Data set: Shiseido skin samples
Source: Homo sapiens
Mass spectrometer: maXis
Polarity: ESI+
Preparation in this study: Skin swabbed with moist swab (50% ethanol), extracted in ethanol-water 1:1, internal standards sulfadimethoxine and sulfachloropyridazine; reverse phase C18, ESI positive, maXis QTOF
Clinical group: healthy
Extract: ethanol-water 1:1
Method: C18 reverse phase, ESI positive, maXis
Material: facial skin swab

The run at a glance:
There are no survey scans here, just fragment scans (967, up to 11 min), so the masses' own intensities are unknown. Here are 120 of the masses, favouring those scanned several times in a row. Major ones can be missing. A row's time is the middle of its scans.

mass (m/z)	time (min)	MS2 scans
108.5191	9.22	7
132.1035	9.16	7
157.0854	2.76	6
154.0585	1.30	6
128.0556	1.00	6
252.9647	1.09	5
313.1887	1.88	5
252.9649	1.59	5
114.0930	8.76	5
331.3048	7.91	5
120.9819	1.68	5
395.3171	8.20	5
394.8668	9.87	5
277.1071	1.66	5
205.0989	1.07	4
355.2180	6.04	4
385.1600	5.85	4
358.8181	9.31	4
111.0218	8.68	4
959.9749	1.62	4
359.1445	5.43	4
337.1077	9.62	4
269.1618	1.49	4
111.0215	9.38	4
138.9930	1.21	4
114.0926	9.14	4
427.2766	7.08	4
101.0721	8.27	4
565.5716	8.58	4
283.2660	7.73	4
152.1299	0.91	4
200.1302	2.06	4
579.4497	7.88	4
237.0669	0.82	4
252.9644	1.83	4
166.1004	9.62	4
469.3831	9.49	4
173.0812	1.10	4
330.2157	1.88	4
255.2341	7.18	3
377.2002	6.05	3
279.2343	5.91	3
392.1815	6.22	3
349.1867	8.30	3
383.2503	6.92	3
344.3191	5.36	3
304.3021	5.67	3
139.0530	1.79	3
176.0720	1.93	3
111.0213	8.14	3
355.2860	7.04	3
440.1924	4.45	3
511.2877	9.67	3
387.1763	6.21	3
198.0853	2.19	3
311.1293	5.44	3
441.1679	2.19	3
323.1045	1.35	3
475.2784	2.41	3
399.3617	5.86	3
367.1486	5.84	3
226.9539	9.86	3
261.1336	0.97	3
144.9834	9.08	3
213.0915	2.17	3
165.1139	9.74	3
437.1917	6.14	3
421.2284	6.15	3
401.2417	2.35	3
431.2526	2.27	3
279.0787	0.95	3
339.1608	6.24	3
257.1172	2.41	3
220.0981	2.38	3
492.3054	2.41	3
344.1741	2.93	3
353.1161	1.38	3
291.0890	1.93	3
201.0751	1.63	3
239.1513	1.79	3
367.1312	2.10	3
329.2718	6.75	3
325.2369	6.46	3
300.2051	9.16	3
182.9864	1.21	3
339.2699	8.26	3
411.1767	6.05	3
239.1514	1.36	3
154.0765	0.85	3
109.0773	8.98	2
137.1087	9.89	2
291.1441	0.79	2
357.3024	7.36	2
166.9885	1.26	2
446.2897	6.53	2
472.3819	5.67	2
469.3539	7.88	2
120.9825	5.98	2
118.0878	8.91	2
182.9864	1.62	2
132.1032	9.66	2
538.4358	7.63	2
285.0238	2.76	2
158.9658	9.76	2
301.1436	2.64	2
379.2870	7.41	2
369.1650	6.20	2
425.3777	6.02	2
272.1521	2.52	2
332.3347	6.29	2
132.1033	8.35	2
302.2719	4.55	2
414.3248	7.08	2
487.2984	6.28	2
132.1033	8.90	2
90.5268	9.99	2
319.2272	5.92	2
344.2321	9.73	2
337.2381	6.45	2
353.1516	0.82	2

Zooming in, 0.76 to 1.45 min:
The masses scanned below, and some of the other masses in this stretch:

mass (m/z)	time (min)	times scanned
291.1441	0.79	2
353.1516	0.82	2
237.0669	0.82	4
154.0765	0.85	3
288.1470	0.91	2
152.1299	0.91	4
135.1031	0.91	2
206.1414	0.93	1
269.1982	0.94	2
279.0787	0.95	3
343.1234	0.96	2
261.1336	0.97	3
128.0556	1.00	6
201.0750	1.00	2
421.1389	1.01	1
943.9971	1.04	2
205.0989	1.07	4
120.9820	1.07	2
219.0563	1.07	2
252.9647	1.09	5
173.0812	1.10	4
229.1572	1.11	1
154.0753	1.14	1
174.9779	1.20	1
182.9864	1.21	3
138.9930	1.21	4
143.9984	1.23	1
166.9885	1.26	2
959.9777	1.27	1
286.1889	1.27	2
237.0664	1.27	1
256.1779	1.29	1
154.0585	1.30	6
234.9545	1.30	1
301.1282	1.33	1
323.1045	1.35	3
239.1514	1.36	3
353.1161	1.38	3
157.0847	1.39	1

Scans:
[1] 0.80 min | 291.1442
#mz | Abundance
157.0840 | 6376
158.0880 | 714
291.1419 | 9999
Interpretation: Tentative composition C11H24NaO7+. Another ion of the same compound would help confirm this.
Assigned peaks:
291.1419 = C11H24NaO7+ precursor
157.0840 = C6H14NaO3+

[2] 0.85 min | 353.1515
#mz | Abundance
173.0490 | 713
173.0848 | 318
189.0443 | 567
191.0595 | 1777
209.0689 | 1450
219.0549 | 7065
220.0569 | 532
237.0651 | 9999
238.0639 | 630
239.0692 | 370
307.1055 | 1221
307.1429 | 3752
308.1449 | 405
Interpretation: Tentative composition C20H21N2O4+.
Assigned peaks:
307.1429 = C19H19N2O2+
307.1055 = C18H15N2O3+
237.0651 = C14H9N2O2+
191.0595 = C13H7N2+

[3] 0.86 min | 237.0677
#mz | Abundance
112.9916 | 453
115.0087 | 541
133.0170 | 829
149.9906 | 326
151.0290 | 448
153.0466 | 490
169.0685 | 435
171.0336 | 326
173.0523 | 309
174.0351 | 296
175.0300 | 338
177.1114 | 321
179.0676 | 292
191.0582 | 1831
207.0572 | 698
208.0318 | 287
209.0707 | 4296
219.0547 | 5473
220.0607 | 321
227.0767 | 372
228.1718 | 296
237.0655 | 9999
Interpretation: Ion C14H9N2O2+, likely [M+H]+ of C14H8N2O2; structure open. This scan alone may not settle the call.
Structure candidates for C14H8N2O2 [M+H]+, most likely first:
O=c1[nH]c2cc3c4c(cccc4c2[nH]c1=O)C=C3 0.22
O=c1ccc2nc(O)cc3c4ccccc4n1c23 0.09
O=c1cccc(C#CC#Cc2cccc(=O)[nH]2)[nH]1 0.07
other 0.62
Assigned peaks:
237.0655 = C14H9N2O2+ precursor
209.0707 = C13H9N2O+
207.0572 = C13H7N2O+

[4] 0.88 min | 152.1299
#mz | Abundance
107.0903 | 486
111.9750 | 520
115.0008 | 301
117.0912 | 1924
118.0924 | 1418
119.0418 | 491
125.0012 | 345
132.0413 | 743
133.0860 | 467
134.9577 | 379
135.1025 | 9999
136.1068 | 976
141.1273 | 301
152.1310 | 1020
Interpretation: Ion C6H18NO3+, likely [M+NH4]+ of C6H14O3; structure open. This scan alone may not settle the call.
Structure candidates for C6H14O3 [M+NH4]+, most likely first:
1,1'-oxydi-2-propanol, CC(O)COCC(C)O 0.12
poly(propylene glycol) macromolecule, CC(O)COC(C)CO 0.09
3-(3-hydroxypropoxy)propan-1-ol, OCCCOCCCO 0.05
other 0.74
Assigned peaks:
135.1025 = C6H15O3+
117.0912 = C6H13O2+

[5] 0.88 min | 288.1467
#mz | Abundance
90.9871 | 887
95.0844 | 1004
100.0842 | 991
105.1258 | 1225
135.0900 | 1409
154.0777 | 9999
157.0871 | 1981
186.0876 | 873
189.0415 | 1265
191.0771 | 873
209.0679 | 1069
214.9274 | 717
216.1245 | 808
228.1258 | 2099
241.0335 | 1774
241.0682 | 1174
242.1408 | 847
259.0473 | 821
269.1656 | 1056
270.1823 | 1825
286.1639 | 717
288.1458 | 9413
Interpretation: Tentative formulas, best first: C13H22NO6+ 0.32. Neutral losses: C2H4O2 to 228.1258.

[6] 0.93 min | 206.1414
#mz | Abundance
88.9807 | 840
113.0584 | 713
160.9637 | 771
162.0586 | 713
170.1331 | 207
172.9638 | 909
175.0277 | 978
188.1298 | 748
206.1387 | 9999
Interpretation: Tentative composition C9H20NO4+. This scan alone may not settle the call.

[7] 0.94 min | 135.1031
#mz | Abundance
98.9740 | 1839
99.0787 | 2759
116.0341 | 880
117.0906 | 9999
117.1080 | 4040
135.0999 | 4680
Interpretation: Comes out with scan 4, and the two masses fit one molecule, C6H14O3, as [M+NH4]+ there and [M+H]+ here. So this ion is probably C6H15O3+.
Assigned peaks:
135.0999 = C6H15O3+ precursor
117.0906 = C6H13O2+
99.0787 = C6H11O+

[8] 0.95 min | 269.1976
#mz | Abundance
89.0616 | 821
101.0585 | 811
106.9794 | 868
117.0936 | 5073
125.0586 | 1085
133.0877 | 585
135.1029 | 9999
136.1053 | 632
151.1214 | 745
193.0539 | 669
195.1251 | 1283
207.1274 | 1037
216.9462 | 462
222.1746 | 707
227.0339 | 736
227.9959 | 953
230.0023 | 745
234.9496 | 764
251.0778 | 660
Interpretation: Elutes with scan 4, and the two masses fit one molecule, C6H14O3, as [M+NH4]+ there and [2M+H]+ here. So this ion is probably C12H29O6+.
Assigned peaks:
195.1251 = C8H19O5+
135.1029 = C6H15O3+
133.0877 = C6H13O3+
125.0586 = C7H9O2+
101.0585 = C5H9O2+
89.0616 = C4H9O2+

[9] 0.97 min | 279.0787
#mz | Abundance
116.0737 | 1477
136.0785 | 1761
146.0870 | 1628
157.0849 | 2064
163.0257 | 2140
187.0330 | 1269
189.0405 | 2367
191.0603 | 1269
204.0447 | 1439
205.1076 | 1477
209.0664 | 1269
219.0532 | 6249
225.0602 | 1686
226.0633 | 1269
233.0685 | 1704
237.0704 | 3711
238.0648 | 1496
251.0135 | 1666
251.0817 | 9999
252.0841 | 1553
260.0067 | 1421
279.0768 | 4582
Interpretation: Tentative composition C16H11N2O3+. This scan alone may not settle the call.
Assigned peaks:
279.0768 = C16H11N2O3+ precursor
251.0817 = C15H11N2O2+
233.0685 = C15H9N2O+
191.0603 = C13H7N2+

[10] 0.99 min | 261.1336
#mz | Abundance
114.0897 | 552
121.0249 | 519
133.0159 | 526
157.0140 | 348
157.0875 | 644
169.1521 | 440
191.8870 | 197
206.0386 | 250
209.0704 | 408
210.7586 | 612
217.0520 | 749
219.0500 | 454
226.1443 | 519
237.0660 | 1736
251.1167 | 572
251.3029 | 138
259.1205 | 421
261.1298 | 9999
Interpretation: Tentative composition C10H22NaO6+. Another ion of the same compound would help confirm this.

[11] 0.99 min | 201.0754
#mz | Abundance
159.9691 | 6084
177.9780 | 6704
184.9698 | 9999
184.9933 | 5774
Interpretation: Reads as inorganic or metal-containing ion. This scan alone may not settle the call.

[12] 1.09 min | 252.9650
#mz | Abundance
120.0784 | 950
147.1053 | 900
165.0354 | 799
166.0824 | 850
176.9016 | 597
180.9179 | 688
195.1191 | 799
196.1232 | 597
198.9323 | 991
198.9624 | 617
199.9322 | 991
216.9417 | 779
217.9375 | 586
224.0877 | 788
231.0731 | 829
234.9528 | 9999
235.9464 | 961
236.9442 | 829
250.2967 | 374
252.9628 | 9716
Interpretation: Reads as inorganic or metal-containing ion.

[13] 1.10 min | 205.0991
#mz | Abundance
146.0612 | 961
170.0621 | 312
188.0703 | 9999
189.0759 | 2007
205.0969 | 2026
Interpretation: [M+H]+ of C11H12N2O2; best candidate, uncertain: Tryptophan, NC(Cc1c[nH]c2ccccc12)C(=O)O. This scan alone may not settle the call.
Structure candidates for C11H12N2O2 [M+H]+, most likely first:
Tryptophan, NC(Cc1c[nH]c2ccccc12)C(=O)O 0.69
other 0.31
Assigned peaks:
205.0969 = C11H13N2O2+ precursor
188.0703 = C11H10NO2+
146.0612 = C9H8NO+

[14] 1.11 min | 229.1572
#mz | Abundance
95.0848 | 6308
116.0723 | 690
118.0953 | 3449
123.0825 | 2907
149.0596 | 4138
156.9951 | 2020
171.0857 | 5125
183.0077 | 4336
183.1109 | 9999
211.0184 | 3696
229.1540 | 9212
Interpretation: Ion formula C11H21N2O3+; adduct and structure open. This scan alone may not settle the call.

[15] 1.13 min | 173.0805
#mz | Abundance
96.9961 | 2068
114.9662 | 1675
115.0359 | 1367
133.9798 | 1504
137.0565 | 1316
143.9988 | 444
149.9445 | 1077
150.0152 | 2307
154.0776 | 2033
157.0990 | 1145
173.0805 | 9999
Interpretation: Tentative composition C6H14NaO4+. Another ion of the same compound would help confirm this.

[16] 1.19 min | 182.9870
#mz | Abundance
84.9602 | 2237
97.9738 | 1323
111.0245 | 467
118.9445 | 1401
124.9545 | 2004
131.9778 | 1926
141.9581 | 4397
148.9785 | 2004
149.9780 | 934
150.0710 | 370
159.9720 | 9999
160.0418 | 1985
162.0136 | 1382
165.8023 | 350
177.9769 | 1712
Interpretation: Tentative composition C9H4NaOS+. This scan alone may not settle the call. Some main peaks are unassigned, so the spectrum may be mixed.

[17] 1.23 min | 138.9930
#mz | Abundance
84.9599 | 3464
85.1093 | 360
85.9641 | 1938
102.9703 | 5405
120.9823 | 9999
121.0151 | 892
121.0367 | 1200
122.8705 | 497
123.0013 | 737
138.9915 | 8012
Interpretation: Likely calcium adduct ion: CaCH7O5+.

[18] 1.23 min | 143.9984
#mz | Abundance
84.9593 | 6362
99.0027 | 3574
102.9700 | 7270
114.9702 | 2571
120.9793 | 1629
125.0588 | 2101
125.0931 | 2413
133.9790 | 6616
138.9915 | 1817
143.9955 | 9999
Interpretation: Reads as inorganic or metal-containing ion. This scan alone may not settle the call.

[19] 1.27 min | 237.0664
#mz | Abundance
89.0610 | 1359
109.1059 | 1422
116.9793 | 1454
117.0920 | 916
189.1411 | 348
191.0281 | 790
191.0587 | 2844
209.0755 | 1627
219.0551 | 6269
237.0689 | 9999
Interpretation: Tentative composition C14H9N2O2+.
Structure candidates for C14H8N2O2 [M+H]+, most likely first:
Quinolactacide, O=C1c2c([nH]c3ccccc3c2=O)-c2cccn21 0.25
3-(5-cyano-2-hydroxyphenyl)-4-hydroxybenzonitrile, N#Cc1ccc(O)c(-c2cc(C#N)ccc2O)c1 0.05
other 0.70
Assigned peaks:
237.0689 = C14H9N2O2+ precursor
191.0587 = C13H7N2+

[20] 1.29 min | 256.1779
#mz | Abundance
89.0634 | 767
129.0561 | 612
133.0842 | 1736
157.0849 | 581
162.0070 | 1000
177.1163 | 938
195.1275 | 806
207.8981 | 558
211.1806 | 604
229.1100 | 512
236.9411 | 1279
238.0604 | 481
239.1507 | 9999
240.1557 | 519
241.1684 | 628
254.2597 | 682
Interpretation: [M+NH4]+ of C10H22O6, probably pentaethylene glycol, OCCOCCOCCOCCOCCO. This scan alone may not settle the call.
Structure candidates for C10H22O6 [M+NH4]+, most likely first:
pentaethylene glycol, OCCOCCOCCOCCOCCO 0.81
other 0.19
Assigned peaks:
239.1507 = C10H23O6+
157.0849 = C8H13O3+
133.0842 = C6H13O3+ (piece *CCOCCOCCO)
129.0561 = C6H9O3+

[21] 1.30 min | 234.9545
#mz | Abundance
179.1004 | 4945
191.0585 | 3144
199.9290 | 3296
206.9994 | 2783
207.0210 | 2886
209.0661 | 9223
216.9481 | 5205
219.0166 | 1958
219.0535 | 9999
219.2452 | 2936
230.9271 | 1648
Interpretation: Reads as inorganic or metal-containing ion. This scan alone may not settle the call.

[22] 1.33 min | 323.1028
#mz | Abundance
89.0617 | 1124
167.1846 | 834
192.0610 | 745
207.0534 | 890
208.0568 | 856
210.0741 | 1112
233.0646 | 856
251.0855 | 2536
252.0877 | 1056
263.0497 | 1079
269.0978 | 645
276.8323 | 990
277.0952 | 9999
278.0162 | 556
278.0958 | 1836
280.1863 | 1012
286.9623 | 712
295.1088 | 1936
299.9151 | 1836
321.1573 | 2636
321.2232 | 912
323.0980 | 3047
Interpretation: Tentative composition C18H15N2O4+. This scan alone may not settle the call.

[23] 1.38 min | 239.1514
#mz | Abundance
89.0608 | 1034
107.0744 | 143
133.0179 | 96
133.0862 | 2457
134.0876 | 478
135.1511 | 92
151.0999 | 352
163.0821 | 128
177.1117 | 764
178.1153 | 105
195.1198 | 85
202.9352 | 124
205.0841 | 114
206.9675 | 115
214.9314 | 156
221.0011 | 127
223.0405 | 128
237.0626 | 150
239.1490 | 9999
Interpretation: Appears at about the same time as scan 20, and together they fit one molecule, C10H22O6, as [M+NH4]+ there and [M+H]+ here. [M+H]+ of C10H22O6; a weak lead is pentaethylene glycol, OCCOCCOCCOCCOCCO or something close to it. This scan alone may not settle the call.
Structure candidates for C10H22O6 [M+H]+, most likely first:
pentaethylene glycol, OCCOCCOCCOCCOCCO 0.35
other 0.65
Assigned peaks:
239.1490 = C10H23O6+ precursor
177.1117 = C8H17O4+
133.0862 = C6H13O3+
89.0608 = C4H9O2+

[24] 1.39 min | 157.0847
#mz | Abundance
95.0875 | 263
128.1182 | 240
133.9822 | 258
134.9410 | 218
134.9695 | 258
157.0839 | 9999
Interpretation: Tentative composition C6H14NaO3+. This scan alone may not settle the call.

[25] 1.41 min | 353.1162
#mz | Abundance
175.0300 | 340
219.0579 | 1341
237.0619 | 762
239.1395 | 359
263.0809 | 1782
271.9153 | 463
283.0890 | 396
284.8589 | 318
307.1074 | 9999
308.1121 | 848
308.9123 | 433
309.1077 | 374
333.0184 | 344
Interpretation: Tentative composition C19H17N2O5+. This scan alone may not settle the call.
Assigned peaks:
307.1074 = C18H15N2O3+
263.0809 = C16H11N2O2+

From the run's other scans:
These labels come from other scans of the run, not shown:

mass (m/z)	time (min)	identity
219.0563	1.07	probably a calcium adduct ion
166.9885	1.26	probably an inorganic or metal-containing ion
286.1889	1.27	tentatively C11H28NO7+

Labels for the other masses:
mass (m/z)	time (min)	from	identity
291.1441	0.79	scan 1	tentatively C11H24NaO7+
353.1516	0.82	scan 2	tentatively C20H21N2O4+
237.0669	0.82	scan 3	probably C14H8N2O2 [M+H]+
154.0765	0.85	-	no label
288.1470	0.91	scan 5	no label
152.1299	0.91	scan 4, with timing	probably [M+NH4]+ of the molecule that gives 135.1031 (C6H14O3)
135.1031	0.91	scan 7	probably C6H14O3 [M+H]+
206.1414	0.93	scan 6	tentatively C9H20NO4+
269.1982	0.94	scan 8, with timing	probably [2M+H]+ of the molecule that gives 135.1031 (C6H14O3)
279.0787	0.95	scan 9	tentatively C16H11N2O3+
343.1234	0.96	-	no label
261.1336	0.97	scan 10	tentatively C10H22NaO6+
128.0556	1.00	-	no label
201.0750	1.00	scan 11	probably an inorganic or metal-containing ion
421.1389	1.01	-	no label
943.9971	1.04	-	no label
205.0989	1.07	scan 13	tentatively Tryptophan, C11H12N2O2 [M+H]+
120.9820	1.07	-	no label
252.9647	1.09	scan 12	probably an inorganic or metal-containing ion
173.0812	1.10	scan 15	tentatively C6H14NaO4+
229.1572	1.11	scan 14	probably C11H21N2O3+
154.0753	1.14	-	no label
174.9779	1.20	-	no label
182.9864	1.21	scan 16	tentatively C9H4NaOS+ (the spectrum may be mixed)
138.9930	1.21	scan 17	probably a calcium adduct ion
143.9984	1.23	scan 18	probably an inorganic or metal-containing ion
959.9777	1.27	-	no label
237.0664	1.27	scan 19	tentatively C14H9N2O2+
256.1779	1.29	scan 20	likely pentaethylene glycol, C10H22O6 [M+NH4]+, usually a lab contaminant
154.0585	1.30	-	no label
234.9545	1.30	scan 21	probably an inorganic or metal-containing ion
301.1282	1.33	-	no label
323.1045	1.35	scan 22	tentatively C18H15N2O4+
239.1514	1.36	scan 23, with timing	probably [M+H]+ of the molecule that gives 256.1779 (likely pentaethylene glycol), usually a lab contaminant
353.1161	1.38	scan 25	tentatively C19H17N2O5+
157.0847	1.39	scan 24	tentatively C6H14NaO3+

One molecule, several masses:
- At 0.91 min, 3 masses probably come from one molecule, C6H14O3: 135.1031 [M+H]+, 152.1299 [M+NH4]+ and 269.1982 [2M+H]+.
- At 1.29 min, 2 masses probably come from one molecule, likely pentaethylene glycol (C10H22O6), usually a lab contaminant: 256.1779 [M+NH4]+ and 239.1514 [M+H]+.